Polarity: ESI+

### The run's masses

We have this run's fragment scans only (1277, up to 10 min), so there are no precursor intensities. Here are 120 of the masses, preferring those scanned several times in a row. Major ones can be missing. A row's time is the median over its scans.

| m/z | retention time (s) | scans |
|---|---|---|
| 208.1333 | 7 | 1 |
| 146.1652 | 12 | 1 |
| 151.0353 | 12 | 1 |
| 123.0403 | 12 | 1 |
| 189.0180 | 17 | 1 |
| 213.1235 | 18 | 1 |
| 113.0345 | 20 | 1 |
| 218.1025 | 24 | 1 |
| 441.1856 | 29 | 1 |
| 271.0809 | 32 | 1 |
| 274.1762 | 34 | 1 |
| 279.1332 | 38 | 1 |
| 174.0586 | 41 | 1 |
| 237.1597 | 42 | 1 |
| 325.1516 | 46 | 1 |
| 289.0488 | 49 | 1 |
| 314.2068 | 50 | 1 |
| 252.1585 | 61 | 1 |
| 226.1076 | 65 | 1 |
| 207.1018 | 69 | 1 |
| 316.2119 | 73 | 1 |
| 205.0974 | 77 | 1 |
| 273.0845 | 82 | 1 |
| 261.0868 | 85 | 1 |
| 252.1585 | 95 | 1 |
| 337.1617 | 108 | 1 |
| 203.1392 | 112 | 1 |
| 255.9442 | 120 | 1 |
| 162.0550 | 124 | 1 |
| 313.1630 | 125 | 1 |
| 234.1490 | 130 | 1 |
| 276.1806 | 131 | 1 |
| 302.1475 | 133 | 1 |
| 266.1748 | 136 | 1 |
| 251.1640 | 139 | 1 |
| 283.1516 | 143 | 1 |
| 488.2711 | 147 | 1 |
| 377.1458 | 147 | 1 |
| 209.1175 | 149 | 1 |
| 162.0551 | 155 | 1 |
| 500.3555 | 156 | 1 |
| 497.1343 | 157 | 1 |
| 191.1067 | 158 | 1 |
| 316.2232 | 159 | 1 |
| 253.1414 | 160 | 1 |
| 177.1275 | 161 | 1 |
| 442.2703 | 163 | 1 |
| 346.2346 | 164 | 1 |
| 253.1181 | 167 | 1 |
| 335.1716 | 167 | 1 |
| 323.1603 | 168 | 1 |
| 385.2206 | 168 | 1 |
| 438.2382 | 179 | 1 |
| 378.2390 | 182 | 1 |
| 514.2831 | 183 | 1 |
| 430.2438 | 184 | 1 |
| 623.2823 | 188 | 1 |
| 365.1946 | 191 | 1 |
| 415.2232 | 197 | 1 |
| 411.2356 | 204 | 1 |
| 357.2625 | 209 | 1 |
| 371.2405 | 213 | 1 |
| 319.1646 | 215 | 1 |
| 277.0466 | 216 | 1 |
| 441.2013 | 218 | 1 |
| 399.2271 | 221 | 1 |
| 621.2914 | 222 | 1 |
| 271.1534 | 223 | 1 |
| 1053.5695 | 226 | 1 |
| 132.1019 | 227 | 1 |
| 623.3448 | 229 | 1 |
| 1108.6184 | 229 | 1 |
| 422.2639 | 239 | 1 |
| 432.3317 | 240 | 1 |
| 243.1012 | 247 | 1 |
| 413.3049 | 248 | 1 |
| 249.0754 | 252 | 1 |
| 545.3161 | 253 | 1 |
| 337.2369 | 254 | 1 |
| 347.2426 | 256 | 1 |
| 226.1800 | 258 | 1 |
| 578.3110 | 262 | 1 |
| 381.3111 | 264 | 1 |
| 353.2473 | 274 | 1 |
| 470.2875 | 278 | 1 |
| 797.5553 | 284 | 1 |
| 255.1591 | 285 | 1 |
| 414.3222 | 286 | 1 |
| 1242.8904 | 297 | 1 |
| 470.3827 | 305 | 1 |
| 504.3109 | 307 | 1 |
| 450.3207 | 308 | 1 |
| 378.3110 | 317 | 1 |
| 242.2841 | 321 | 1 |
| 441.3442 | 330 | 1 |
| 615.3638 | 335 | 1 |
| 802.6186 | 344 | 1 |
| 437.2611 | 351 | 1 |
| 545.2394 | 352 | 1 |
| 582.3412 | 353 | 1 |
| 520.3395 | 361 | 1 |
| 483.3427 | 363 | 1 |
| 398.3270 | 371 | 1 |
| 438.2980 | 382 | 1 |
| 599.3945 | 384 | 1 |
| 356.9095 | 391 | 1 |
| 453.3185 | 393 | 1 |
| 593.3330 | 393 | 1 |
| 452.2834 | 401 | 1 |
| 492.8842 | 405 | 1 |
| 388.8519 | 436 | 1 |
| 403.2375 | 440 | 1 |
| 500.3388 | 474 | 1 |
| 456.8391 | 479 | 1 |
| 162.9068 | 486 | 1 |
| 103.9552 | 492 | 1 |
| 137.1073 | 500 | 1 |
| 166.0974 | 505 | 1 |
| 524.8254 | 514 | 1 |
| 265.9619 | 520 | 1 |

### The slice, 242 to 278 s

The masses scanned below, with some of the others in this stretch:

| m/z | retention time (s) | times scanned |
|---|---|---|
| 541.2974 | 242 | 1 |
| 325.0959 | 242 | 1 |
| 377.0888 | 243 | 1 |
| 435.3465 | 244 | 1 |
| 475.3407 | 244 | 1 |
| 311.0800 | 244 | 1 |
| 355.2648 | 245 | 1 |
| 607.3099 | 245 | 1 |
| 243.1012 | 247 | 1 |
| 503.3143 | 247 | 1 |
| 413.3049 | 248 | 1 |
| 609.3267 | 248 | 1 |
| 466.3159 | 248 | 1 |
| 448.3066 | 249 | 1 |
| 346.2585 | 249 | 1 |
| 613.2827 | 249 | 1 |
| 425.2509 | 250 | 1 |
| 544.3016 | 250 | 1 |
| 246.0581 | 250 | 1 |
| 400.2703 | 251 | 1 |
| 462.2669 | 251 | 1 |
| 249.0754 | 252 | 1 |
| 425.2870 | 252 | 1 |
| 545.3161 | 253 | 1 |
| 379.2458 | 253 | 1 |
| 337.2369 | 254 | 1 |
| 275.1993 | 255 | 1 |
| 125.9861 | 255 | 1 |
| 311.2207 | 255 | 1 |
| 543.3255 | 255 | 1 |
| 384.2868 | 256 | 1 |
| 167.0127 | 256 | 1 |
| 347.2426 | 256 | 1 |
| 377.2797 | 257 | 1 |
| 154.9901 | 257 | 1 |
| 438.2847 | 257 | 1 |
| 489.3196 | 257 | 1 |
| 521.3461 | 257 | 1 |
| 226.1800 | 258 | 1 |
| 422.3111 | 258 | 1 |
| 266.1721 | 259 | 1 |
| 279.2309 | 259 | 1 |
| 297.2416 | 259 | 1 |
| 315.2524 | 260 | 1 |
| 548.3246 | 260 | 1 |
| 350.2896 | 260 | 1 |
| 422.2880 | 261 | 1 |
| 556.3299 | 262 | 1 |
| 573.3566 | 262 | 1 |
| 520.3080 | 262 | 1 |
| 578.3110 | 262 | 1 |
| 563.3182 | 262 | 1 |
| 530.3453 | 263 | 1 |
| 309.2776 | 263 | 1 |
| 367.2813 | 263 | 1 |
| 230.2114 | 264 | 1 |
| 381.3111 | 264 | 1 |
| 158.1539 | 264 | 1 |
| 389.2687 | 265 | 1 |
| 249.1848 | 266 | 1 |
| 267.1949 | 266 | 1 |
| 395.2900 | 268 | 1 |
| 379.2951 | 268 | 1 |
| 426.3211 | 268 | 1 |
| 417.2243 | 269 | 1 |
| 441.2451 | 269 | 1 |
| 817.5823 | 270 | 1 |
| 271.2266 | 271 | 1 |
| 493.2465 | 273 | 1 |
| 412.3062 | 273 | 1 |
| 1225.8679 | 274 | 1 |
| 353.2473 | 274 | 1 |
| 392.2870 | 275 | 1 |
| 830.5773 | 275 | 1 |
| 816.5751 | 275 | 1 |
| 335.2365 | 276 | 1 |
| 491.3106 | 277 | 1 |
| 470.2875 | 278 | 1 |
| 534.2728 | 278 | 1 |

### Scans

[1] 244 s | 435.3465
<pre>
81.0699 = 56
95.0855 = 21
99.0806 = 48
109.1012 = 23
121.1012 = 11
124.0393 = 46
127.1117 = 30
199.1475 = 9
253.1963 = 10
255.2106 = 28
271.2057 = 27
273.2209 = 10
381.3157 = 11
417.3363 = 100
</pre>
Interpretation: Ion formula C27H47O4+; adduct and structure open.
Assigned peaks:
  417.3363 = C27H45O3+ (loss of H2O)
  381.3157 = C27H41O+ (loss of 3 H2O)
  273.2209 = C19H29O+ (loss of C8H18O3)
  199.1475 = C15H19+
  127.1117 = C8H15O+
  121.1012 = C9H13+
  109.1012 = C8H13+
  99.0806 = C6H11O+
  95.0855 = C7H11+
  81.0699 = C6H9+

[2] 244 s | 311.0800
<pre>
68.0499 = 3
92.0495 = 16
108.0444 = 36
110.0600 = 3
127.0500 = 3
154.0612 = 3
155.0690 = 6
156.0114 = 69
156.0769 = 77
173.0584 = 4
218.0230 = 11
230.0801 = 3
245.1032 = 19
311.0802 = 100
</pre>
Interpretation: Sulfadimethoxine, C12H14N4O4S, [M+H]+, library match (level 2). SMILES COc1cc(NS(=O)(=O)c2ccc(N)cc2)nc(OC)n1 Ambiguous: Sulfadoxine (COc1ncnc(NS(=O)(=O)c2ccc(N)cc2)c1OC) fits too. (Benzenoids > Benzene and substituted derivatives).
Assigned peaks:
  311.0802 = C12H15N4O4S+ (precursor)
  245.1032 = C12H13N4O2+ (loss of H2O2S)
  218.0230 = C6H8N3O4S+ (loss of C6H7N)
  156.0769 = C6H10N3O2+ (loss of C6H5NO2S)
  156.0114 = C6H6NO2S+ (loss of C6H9N3O2)
  154.0612 = C6H8N3O2+ (loss of C6H7NO2S)
  127.0500 = C5H7N2O2+ (loss of C7H8N2O2S)
  110.0600 = C6H8NO+
  108.0444 = C6H6NO+
  92.0495 = C6H6N+

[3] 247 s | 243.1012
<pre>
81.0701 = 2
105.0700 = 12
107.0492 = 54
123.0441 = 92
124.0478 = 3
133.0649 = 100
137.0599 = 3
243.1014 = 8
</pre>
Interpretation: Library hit: Equol; C15H14O3; [M+H]+; Oc1ccc(C2COc3cc(O)ccc3C2)cc1. Compound class: Phenylpropanoids and polyketides > Isoflavonoids.
Assigned peaks:
  243.1014 = C15H15O3+ (precursor)
  137.0599 = C8H9O2+ (loss of C7H6O)
  133.0649 = C9H9O+ (loss of C6H6O2)
  123.0441 = C7H7O2+ (loss of C8H8O)
  107.0492 = C7H7O+ hydroxybenzyl
  105.0700 = C8H9+ (loss of C7H6O3)
  81.0701 = C6H9+ (loss of C9H6O3)

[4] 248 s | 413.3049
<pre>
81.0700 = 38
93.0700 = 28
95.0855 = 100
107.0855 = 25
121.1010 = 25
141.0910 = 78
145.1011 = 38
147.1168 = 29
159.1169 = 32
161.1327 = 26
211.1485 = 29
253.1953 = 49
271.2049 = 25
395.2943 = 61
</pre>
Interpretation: Precursor ion composition C27H41O3+; no structure assigned.
Assigned peaks:
  395.2943 = C27H39O2+ (loss of H2O)
  271.2049 = C19H27O+ (loss of C8H14O2)
  253.1953 = C19H25+ (loss of C8H16O3)
  211.1485 = C16H19+
  161.1327 = C12H17+
  159.1169 = C12H15+
  147.1168 = C11H15+
  145.1011 = C11H13+
  141.0910 = C8H13O2+
  121.1010 = C9H13+
  107.0855 = C8H11+
  95.0855 = C7H11+
  93.0700 = C7H9+
  81.0700 = C6H9+

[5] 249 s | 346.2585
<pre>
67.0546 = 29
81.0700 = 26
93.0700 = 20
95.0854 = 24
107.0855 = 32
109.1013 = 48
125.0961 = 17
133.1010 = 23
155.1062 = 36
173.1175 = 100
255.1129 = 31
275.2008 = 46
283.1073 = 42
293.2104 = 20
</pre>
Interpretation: C18H36NO5+; most likely C18H32O5 as [M+NH4]+. No structure assigned. Likely class: Fatty Acyls.
Assigned peaks:
  293.2104 = C18H29O3+ (loss of 2 H2O + NH3)
  275.2008 = C18H27O2+
  173.1175 = C9H17O3+ (loss of C9H19NO2)
  155.1062 = C9H15O2+ (loss of C9H21NO3)
  133.1010 = C10H13+
  125.0961 = C8H13O+
  109.1013 = C8H13+
  107.0855 = C8H11+
  95.0854 = C7H11+
  93.0700 = C7H9+
  81.0700 = C6H9+
  67.0546 = C5H7+

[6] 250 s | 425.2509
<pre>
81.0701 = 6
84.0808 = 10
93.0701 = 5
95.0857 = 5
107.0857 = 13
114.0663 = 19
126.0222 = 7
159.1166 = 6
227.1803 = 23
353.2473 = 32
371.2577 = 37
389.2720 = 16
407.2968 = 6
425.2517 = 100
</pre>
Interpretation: Small ions: 159.1166 C12H15+, 107.0857 C8H11+, 95.0857 C7H11+, 93.0701 C7H9+, 84.0808 C5H10N+, 81.0701 C6H9+. Formula: undetermined. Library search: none.

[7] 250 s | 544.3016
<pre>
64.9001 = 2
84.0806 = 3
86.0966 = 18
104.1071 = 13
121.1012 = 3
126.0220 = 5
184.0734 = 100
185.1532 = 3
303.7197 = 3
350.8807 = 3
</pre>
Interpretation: Small ions: 104.1071 C5H14NO+, 86.0966 C5H12N+. Tentative formulas, best first: C29H42N3O7+, score 0.09. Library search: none.

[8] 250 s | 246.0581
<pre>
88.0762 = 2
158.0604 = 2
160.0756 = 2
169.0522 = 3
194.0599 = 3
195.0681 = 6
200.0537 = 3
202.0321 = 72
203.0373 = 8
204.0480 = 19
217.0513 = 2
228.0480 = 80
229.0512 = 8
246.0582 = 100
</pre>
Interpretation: C13H12NO2S+; most likely C13H11NO2S as [M+H]+. No structure assigned.
Assigned peaks:
  246.0582 = C13H12NO2S+ (precursor)
  228.0480 = C13H10NOS+ (loss of H2O)
  204.0480 = C11H10NOS+ (loss of C2H2O)
  202.0321 = C11H8NOS+ (loss of C2H4O)

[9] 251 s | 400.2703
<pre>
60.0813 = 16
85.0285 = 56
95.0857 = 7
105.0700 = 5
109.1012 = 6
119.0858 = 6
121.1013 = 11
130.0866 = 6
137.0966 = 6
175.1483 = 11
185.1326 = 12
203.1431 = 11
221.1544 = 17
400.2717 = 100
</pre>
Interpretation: CAR 14:2;O2, C21H37NO6, [M+H]+; acylcarnitine by its class-specific fragments.
Assigned peaks:
  400.2717 = C21H38NO6+ (precursor)
  221.1544 = C14H21O2+ (loss of C7H17NO4)
  203.1431 = C14H19O+
  185.1326 = C14H17+
  175.1483 = C13H19+
  137.0966 = C9H13O+
  130.0866 = C6H12NO2+
  121.1013 = C9H13+
  119.0858 = C9H11+
  109.1012 = C8H13+
  105.0700 = C8H9+
  95.0857 = C7H11+
  85.0285 = C4H5O2+
  60.0813 = C3H10N+

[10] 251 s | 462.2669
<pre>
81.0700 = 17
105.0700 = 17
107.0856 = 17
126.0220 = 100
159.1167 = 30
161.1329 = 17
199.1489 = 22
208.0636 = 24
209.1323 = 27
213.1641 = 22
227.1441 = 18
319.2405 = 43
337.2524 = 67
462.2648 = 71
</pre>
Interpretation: Tentative composition C26H40NO4S+.
Assigned peaks:
  462.2648 = C26H40NO4S+ (precursor)
  337.2524 = C24H33O+ (loss of C2H7NO3S)
  319.2405 = C24H31+
  227.1441 = C16H19O+
  213.1641 = C16H21+
  209.1323 = C16H17+
  208.0636 = C7H14NO4S+
  199.1489 = C15H19+
  161.1329 = C12H17+
  159.1167 = C12H15+
  126.0220 = C2H8NO3S+
  107.0856 = C8H11+
  105.0700 = C8H9+
  81.0700 = C6H9+

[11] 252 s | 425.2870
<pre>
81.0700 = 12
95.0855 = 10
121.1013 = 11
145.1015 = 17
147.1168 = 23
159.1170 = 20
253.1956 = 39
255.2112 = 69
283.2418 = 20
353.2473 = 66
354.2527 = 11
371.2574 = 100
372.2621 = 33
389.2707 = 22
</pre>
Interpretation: C24H41O6+; most likely C24H40O6 as [M+H]+. No structure assigned. Likely class: Steroids and steroid derivatives.
Assigned peaks:
  389.2707 = C24H37O4+ (loss of 2 H2O)
  371.2574 = C24H35O3+ (loss of 3 H2O)
  353.2473 = C24H33O2+
  283.2418 = C21H31+
  159.1170 = C12H15+
  147.1168 = C11H15+
  145.1015 = C11H13+
  121.1013 = C9H13+
  95.0855 = C7H11+
  81.0700 = C6H9+

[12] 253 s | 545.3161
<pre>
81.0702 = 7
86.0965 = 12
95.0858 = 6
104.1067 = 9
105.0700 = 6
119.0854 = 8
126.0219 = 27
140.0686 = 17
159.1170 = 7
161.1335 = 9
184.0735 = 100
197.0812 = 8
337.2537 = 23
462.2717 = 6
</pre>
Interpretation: Small ions: 159.1170 C12H15+, 119.0854 C9H11+, 105.0700 C8H9+, 104.1067 C5H14NO+, 95.0858 C7H11+, 86.0965 C5H12N+, 81.0702 C6H9+. Formula: undetermined. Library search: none.

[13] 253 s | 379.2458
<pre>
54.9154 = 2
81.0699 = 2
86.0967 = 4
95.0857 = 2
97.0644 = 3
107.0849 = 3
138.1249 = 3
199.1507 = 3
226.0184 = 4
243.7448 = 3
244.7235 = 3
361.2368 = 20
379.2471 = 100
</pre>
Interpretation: Losses from the precursor: H2O to 361.2368. Small ions: 107.0849 C8H11+, 95.0857 C7H11+, 86.0967 C5H12N+, 81.0699 C6H9+. Formula: undetermined. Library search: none.

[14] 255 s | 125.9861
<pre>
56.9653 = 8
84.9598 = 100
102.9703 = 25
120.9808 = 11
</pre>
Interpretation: Probably not a sample metabolite as such: calcium adduct ion, CaC3H4NO2+.

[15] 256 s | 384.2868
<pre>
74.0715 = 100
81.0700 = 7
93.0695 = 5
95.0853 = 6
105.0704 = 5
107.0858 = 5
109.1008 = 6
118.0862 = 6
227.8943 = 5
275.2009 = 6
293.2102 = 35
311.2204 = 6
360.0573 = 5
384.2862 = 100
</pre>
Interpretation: Tentative composition C20H38N3O4+.
Assigned peaks:
  384.2862 = C20H38N3O4+ (precursor)
  293.2102 = C18H29O3+ (loss of C2H9N3O)
  275.2009 = C18H27O2+
  118.0862 = C5H12NO2+
  109.1008 = C8H13+
  107.0858 = C8H11+
  105.0704 = C8H9+
  95.0853 = C7H11+
  93.0695 = C7H9+
  81.0700 = C6H9+

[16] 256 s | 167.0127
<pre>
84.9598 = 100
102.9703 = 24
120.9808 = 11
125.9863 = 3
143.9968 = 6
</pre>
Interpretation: Probably not a sample metabolite as such: calcium adduct ion, CaC5H7N2O2+.

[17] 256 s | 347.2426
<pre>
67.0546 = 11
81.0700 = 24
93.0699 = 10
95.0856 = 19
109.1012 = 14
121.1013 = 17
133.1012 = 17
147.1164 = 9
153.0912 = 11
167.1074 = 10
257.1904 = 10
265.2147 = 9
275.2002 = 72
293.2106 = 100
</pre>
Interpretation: C18H35O6+; most likely C18H34O6 as [M+H]+. No structure assigned. Likely class: Fatty Acyls.
Assigned peaks:
  293.2106 = C18H29O3+ (loss of 3 H2O)
  275.2002 = C18H27O2+
  257.1904 = C18H25O+
  167.1074 = C10H15O2+
  153.0912 = C9H13O2+
  147.1164 = C11H15+
  133.1012 = C10H13+
  121.1013 = C9H13+
  109.1012 = C8H13+
  95.0856 = C7H11+
  93.0699 = C7H9+
  81.0700 = C6H9+
  67.0546 = C5H7+

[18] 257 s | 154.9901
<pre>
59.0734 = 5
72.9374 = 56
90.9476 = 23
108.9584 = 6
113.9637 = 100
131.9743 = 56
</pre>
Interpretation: Reads as inorganic or metal-containing ion.

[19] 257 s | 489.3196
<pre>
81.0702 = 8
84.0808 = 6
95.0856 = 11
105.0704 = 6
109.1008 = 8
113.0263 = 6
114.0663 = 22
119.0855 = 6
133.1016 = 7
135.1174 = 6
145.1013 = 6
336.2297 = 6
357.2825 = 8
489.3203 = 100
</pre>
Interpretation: Small ions: 145.1013 C11H13+, 135.1174 C10H15+, 133.1016 C10H13+, 119.0855 C9H11+, 109.1008 C8H13+, 105.0704 C8H9+, 95.0856 C7H11+, 84.0808 C5H10N+, 81.0702 C6H9+. Formula: undetermined. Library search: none.

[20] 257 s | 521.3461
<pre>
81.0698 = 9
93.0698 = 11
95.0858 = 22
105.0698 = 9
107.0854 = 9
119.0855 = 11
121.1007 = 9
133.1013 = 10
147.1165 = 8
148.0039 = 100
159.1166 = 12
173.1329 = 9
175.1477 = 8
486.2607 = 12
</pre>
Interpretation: Tentative composition C30H49O7+. Some main peaks are unassigned, so the spectrum may be mixed.

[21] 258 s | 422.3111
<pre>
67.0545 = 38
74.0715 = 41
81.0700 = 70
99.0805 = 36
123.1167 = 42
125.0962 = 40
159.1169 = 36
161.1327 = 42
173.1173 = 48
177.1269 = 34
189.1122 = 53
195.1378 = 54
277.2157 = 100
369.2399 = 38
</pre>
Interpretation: Likely the lipid MG 18:1;O3 (C21H40O7, [M+NH4]+).
Assigned peaks:
  277.2157 = C18H29O2+
  195.1378 = C12H19O2+
  189.1122 = C9H17O4+
  177.1269 = C12H17O+
  173.1173 = C9H17O3+
  161.1327 = C12H17+
  159.1169 = C12H15+
  125.0962 = C8H13O+
  123.1167 = C9H15+
  99.0805 = C6H11O+
  81.0700 = C6H9+
  67.0545 = C5H7+

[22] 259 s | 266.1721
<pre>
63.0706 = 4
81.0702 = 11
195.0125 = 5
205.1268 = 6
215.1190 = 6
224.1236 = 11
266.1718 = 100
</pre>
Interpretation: Tentative composition C19H22N+. The selected precursor is its M+2 isotope peak.

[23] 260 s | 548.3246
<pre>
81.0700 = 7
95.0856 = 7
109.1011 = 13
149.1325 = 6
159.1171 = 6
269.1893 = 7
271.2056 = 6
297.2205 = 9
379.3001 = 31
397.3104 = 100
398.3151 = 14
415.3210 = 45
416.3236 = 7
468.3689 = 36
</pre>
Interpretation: Tentative composition C27H50NO8S+.

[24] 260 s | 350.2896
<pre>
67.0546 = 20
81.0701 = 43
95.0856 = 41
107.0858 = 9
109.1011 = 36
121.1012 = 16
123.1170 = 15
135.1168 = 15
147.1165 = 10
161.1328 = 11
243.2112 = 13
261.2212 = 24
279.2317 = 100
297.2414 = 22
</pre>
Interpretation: C18H40NO5+; most likely C18H36O5 as [M+NH4]+. No structure assigned. Likely class: Fatty Acyls.
Possible structures for C18H36O5 [M+NH4]+ (probability):
  19% Isophloionolic acid, O=C(O)CCCCCCCC(O)C(O)CCCCCCCCO
  81% none of these
Assigned peaks:
  297.2414 = C18H33O3+ (loss of 2 H2O + NH3)
  279.2317 = C18H31O2+
  261.2212 = C18H29O+
  161.1328 = C12H17+
  147.1165 = C11H15+
  135.1168 = C10H15+
  123.1170 = C9H15+
  121.1012 = C9H13+
  109.1011 = C8H13+
  107.0858 = C8H11+
  95.0856 = C7H11+
  81.0701 = C6H9+
  67.0546 = C5H7+

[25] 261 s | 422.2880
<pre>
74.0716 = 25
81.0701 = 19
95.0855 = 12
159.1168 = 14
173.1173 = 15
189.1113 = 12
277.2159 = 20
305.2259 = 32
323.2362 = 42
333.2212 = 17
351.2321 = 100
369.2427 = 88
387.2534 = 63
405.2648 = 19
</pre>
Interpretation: Tentatively 3a-7,12-diketo-cholanic-acid, CC(CCC(=O)O)C1CCC2C3C(=O)CC4CC(O)CCC4(C)C3CC(=O)C12C or a related isomer (C24H36O5, [M+NH4]+). Likely class: Steroids and steroid derivatives.
Possible structures for C24H36O5 [M+NH4]+ (probability):
  32% 3a-7,12-diketo-cholanic-acid, CC(CCC(=O)O)C1CCC2C3C(=O)CC4CC(O)CCC4(C)C3CC(=O)C12C
  5% 3alpha-Hydroxy-1,7-dioxo-5beta-cholan-24-oic Acid, CC(CCC(=O)O)C1CCC2C3C(=O)CC4CC(O)CC(=O)C4(C)C3CCC12C
  3% CC(CCC(=O)O)C1CCC2C3CC(=O)C4CC(=O)CCC4(C)C3CC(O)C12C
  60% none of these
Assigned peaks:
  405.2648 = C24H37O5+ (loss of NH3)
  387.2534 = C24H35O4+ (loss of H2O + NH3)
  369.2427 = C24H33O3+ (loss of 2 H2O + NH3)
  351.2321 = C24H31O2+
  333.2212 = C24H29O+
  323.2362 = C23H31O+
  305.2259 = C23H29+
  277.2159 = C18H29O2+ (loss of C6H11NO3)
  189.1113 = C9H17O4+
  173.1173 = C9H17O3+
  159.1168 = C12H15+
  95.0855 = C7H11+
  81.0701 = C6H9+

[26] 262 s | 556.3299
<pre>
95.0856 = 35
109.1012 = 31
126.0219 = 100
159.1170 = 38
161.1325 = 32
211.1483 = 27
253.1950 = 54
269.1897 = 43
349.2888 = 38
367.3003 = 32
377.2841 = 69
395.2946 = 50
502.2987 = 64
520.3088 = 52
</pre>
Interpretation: C29H50NO7S+; most likely C29H49NO7S as [M+H]+. No structure assigned. Likely class: Steroids and steroid derivatives.
Assigned peaks:
  520.3088 = C29H46NO5S+ (loss of 2 H2O)
  502.2987 = C29H44NO4S+ (loss of 3 H2O)
  395.2946 = C27H39O2+
  377.2841 = C27H37O+
  367.3003 = C26H39O+
  349.2888 = C26H37+
  269.1897 = C19H25O+
  253.1950 = C19H25+
  211.1483 = C16H19+
  161.1325 = C12H17+
  159.1170 = C12H15+
  126.0219 = C2H8NO3S+
  109.1012 = C8H13+
  95.0856 = C7H11+

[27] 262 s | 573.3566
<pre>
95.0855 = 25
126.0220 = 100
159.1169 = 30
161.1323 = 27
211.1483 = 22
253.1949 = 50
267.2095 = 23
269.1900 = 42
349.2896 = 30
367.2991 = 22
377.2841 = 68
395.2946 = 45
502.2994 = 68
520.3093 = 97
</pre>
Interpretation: Elutes with scan 26, and the two masses fit one molecule, C29H49NO7S, as [M+H]+ there and [M+NH4]+ here. So this ion is probably C29H53N2O7S+.
Assigned peaks:
  520.3093 = C29H46NO5S+ (loss of 2 H2O + NH3)
  502.2994 = C29H44NO4S+
  367.2991 = C26H39O+
  269.1900 = C19H25O+
  267.2095 = C20H27+
  253.1949 = C19H25+
  211.1483 = C16H19+
  161.1323 = C12H17+
  159.1169 = C12H15+
  126.0220 = C2H8NO3S+
  95.0855 = C7H11+

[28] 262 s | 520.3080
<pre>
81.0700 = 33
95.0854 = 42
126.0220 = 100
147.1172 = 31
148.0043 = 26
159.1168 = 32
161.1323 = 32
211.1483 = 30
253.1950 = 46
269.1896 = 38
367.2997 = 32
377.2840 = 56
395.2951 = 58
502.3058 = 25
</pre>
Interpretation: Elutes with scan 26, and together they fit one molecule, C29H49NO7S, as [M+H]+ there and [M+H-2H2O]+ here. Without that clue: Tentative composition C27H47NNaO5S+. A better scan would help confirm this.
Assigned peaks:
  395.2951 = C22H44NaO2S+ (loss of C5H3NO3)
  377.2840 = C22H42NaOS+ (loss of C5H5NO4)
  161.1323 = C12H17+
  159.1168 = C12H15+
  148.0043 = C2H7NNaO3S+
  147.1172 = C11H15+
  126.0220 = C2H8NO3S+
  95.0854 = C7H11+
  81.0700 = C6H9+

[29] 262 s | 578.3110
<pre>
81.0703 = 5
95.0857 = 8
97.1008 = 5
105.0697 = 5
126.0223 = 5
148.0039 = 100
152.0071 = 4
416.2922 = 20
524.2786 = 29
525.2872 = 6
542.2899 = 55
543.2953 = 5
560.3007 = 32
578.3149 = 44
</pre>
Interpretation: Appears at about the same time as scan 26, and the two masses fit one molecule, C29H49NO7S, as [M+H]+ there and [M+Na]+ here. The ion is then C29H49NNaO7S+.
Assigned peaks:
  578.3149 = C29H49NNaO7S+ (precursor)
  560.3007 = C29H47NNaO6S+ (loss of H2O)
  126.0223 = C2H8NO3S+
  105.0697 = C8H9+
  97.1008 = C7H13+
  95.0857 = C7H11+
  81.0703 = C6H9+

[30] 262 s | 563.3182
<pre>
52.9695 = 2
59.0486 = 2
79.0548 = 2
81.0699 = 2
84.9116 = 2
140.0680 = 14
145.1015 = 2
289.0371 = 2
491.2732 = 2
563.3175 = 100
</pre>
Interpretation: Tentative composition C29H48NaO9+. Another ion of the same compound would help confirm this.

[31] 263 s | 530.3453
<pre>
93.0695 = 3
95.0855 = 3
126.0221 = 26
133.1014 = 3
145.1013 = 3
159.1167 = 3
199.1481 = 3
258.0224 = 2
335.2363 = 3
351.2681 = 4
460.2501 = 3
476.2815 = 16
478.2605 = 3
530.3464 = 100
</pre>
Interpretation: Small ions: 159.1167 C12H15+, 145.1013 C11H13+, 133.1014 C10H13+, 95.0855 C7H11+, 93.0695 C7H9+. Formula: undetermined. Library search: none.

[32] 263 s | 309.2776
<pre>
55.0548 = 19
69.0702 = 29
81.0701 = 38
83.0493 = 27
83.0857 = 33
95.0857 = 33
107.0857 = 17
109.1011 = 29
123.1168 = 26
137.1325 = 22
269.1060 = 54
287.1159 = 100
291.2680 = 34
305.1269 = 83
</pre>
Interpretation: C20H37O2+; most likely C20H36O2 as [M+H]+. No structure assigned.
Assigned peaks:
  291.2680 = C20H35O+ (loss of H2O)
  137.1325 = C10H17+ (loss of C10H20O2)
  123.1168 = C9H15+ (loss of C11H22O2)
  109.1011 = C8H13+
  107.0857 = C8H11+
  95.0857 = C7H11+
  83.0857 = C6H11+
  83.0493 = C5H7O+
  81.0701 = C6H9+
  69.0702 = C5H9+
  55.0548 = C4H7+

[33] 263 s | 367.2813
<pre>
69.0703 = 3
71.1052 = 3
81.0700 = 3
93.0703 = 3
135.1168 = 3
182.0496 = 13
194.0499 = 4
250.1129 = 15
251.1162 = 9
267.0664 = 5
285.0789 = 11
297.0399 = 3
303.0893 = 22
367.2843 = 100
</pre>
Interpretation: Small ions: 135.1168 C10H15+, 93.0703 C7H9+, 81.0700 C6H9+, 69.0703 C5H9+. Formula: undetermined. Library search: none.

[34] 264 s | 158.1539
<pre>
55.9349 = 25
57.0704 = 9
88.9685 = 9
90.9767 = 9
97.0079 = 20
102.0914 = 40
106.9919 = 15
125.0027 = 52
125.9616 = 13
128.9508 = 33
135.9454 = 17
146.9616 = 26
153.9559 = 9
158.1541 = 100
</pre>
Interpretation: C9H20NO+; most likely C9H19NO as [M+H]+. No structure assigned. Some main peaks are unassigned, so the spectrum may be mixed.

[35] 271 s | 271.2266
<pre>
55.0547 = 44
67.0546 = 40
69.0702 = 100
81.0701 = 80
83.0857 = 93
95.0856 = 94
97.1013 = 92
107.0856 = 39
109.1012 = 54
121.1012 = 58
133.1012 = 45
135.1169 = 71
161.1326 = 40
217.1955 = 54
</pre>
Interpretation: Level 3: related to the [M+H]+ ion of Nephrosteranic acid, CCCCCCCCCCCC1OC(=O)C(C)C1C(=O)O, with -CO (-27.9949 Da). Likely C16H30O3, observed as [M+H]+. The link is tentative.
Assigned peaks:
  217.1955 = C16H25+ (loss of 3 H2O)
  135.1169 = C10H15+
  133.1012 = C10H13+
  121.1012 = C9H13+
  109.1012 = C8H13+ (loss of C8H18O3)
  107.0856 = C8H11+
  97.1013 = C7H13+ (loss of C9H18O3)
  95.0856 = C7H11+ (loss of C9H20O3)
  83.0857 = C6H11+ (loss of C10H20O3)
  81.0701 = C6H9+ (loss of C10H22O3)
  69.0702 = C5H9+
  67.0546 = C5H7+
  55.0547 = C4H7+

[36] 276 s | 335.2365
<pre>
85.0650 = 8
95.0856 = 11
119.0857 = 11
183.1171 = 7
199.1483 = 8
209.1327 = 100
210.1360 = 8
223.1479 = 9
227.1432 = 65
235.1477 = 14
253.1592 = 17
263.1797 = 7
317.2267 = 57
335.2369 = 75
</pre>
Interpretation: Tentative composition C24H31O+.
Assigned peaks:
  335.2369 = C24H31O+ (precursor)
  317.2267 = C24H29+ (loss of H2O)
  263.1797 = C20H23+ (loss of C4H8O)
  253.1592 = C18H21O+ (loss of C6H10)
  235.1477 = C18H19+ (loss of C6H12O)
  227.1432 = C16H19O+ (loss of C8H12)
  223.1479 = C17H19+ (loss of C7H12O)
  209.1327 = C16H17+ (loss of C8H14O)
  199.1483 = C15H19+ (loss of C9H12O)
  183.1171 = C14H15+ (loss of C10H16O)
  119.0857 = C9H11+
  95.0856 = C7H11+
  85.0650 = C5H9O+

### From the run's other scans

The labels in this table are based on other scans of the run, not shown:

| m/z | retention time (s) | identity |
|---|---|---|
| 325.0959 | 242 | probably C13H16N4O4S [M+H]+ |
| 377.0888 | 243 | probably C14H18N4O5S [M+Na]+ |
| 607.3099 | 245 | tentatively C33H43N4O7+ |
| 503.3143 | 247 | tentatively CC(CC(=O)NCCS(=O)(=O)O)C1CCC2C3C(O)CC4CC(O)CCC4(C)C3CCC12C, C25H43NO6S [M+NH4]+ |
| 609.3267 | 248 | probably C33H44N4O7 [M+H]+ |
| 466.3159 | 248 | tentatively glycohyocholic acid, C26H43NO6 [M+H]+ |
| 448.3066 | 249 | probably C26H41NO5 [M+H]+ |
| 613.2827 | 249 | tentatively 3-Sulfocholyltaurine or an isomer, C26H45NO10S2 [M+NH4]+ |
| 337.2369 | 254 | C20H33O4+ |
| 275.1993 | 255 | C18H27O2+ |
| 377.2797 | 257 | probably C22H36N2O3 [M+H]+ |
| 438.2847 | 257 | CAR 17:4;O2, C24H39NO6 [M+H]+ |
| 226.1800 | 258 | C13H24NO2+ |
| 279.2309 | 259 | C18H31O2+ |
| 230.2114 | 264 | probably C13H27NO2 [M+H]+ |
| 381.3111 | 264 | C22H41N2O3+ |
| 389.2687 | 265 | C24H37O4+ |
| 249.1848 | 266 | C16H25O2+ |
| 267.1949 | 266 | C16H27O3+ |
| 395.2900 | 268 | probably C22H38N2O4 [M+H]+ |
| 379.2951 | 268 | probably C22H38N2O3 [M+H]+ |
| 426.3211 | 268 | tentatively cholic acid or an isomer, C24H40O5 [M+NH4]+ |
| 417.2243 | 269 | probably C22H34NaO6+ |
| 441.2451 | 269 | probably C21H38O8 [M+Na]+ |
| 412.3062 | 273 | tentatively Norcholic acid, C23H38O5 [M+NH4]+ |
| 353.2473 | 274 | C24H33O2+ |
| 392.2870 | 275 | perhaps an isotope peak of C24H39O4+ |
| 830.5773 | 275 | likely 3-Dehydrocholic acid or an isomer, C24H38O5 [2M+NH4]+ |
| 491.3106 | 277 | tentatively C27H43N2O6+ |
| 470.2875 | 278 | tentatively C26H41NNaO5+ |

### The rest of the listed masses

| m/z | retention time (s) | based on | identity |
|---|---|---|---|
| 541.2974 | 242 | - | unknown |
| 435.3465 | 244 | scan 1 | C27H47O4+ |
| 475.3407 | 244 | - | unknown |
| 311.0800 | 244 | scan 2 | putatively Sulfadimethoxine or an isomer, C12H14N4O4S [M+H]+, often an added standard |
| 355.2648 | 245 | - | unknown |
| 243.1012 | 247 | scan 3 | putatively Equol, C15H14O3 [M+H]+ |
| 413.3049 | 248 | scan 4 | C27H41O3+ |
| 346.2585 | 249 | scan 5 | probably C18H32O5 [M+NH4]+ |
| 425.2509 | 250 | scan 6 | unknown |
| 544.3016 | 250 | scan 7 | unknown |
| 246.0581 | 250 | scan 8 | probably C13H11NO2S [M+H]+ |
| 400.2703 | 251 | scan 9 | CAR 14:2;O2, C21H37NO6 [M+H]+ |
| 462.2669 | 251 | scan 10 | tentatively C26H40NO4S+ |
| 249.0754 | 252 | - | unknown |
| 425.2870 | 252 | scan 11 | probably C24H40O6 [M+H]+ |
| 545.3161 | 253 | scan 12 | unknown |
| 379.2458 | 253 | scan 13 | unknown |
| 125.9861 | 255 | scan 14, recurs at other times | probably a calcium adduct ion (perhaps background, or a peak's tail) |
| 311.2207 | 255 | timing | probably [M+H-2H2O]+ of the molecule that gives 347.2426 (C18H34O6) |
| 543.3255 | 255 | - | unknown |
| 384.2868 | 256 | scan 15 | tentatively C20H38N3O4+ |
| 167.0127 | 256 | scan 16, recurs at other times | probably a calcium adduct ion (perhaps background, or a peak's tail) |
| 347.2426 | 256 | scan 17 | probably C18H34O6 [M+H]+ |
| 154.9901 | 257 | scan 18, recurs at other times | probably an inorganic or metal-containing ion (perhaps background, or a peak's tail) |
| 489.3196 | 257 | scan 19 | unknown |
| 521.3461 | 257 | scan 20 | tentatively C30H49O7+ (the spectrum may be mixed) |
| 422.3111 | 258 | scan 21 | likely MG 18:1;O3, C21H40O7 [M+NH4]+ |
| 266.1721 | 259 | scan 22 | perhaps an isotope peak of C19H22N+ |
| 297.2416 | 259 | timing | probably [M+H-2H2O]+ of the molecule that gives 350.2896 (C18H36O5) |
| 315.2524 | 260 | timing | probably [M+H-H2O]+ of the molecule that gives 350.2896 (C18H36O5) |
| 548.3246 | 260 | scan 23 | tentatively C27H50NO8S+ |
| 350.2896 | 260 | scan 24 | probably C18H36O5 [M+NH4]+ |
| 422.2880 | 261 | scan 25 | tentatively 3a-7,12-diketo-cholanic-acid or an isomer, C24H36O5 [M+NH4]+ |
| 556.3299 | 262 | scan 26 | probably C29H49NO7S [M+H]+ |
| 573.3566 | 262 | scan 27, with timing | probably [M+NH4]+ of the molecule that gives 556.3299 (C29H49NO7S) |
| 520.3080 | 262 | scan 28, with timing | tentatively C27H47NNaO5S+, though it may just be [M+H-2H2O]+ of the molecule that gives 556.3299 (C29H49NO7S) |
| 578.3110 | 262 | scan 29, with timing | probably [M+Na]+ of the molecule that gives 556.3299 (C29H49NO7S) |
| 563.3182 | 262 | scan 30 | tentatively C29H48NaO9+ |
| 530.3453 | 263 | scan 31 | unknown |
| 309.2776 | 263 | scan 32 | probably C20H36O2 [M+H]+ |
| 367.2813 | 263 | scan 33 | unknown |
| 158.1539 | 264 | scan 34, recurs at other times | probably C9H19NO [M+H]+ (the spectrum may be mixed) (perhaps background, or a peak's tail) |
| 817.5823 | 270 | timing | probably [2M+H]+ of the molecule that gives 426.3211 (tentatively cholic acid or an isomer) |
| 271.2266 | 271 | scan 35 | probably C16H30O3 [M+H]+ |
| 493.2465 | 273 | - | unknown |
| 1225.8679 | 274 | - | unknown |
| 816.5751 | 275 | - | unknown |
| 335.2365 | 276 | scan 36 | tentatively C24H31O+ |
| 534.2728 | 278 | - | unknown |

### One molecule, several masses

- At 256 s, 2 masses probably come from one molecule, C18H34O6: 347.2426 [M+H]+ and 311.2207 [M+H-2H2O]+.
- At 260 s, 3 masses probably come from one molecule, C18H36O5: 350.2896 [M+NH4]+, 315.2524 [M+H-H2O]+ and 297.2416 [M+H-2H2O]+.
- At 262 s, 3 masses probably come from one molecule, C29H49NO7S: 556.3299 [M+H]+, 578.3110 [M+Na]+ and 573.3566 [M+NH4]+.
- At 268 s, 2 masses probably come from one molecule, tentatively cholic acid or an isomer (C24H40O5): 426.3211 [M+NH4]+ and 817.5823 [2M+H]+.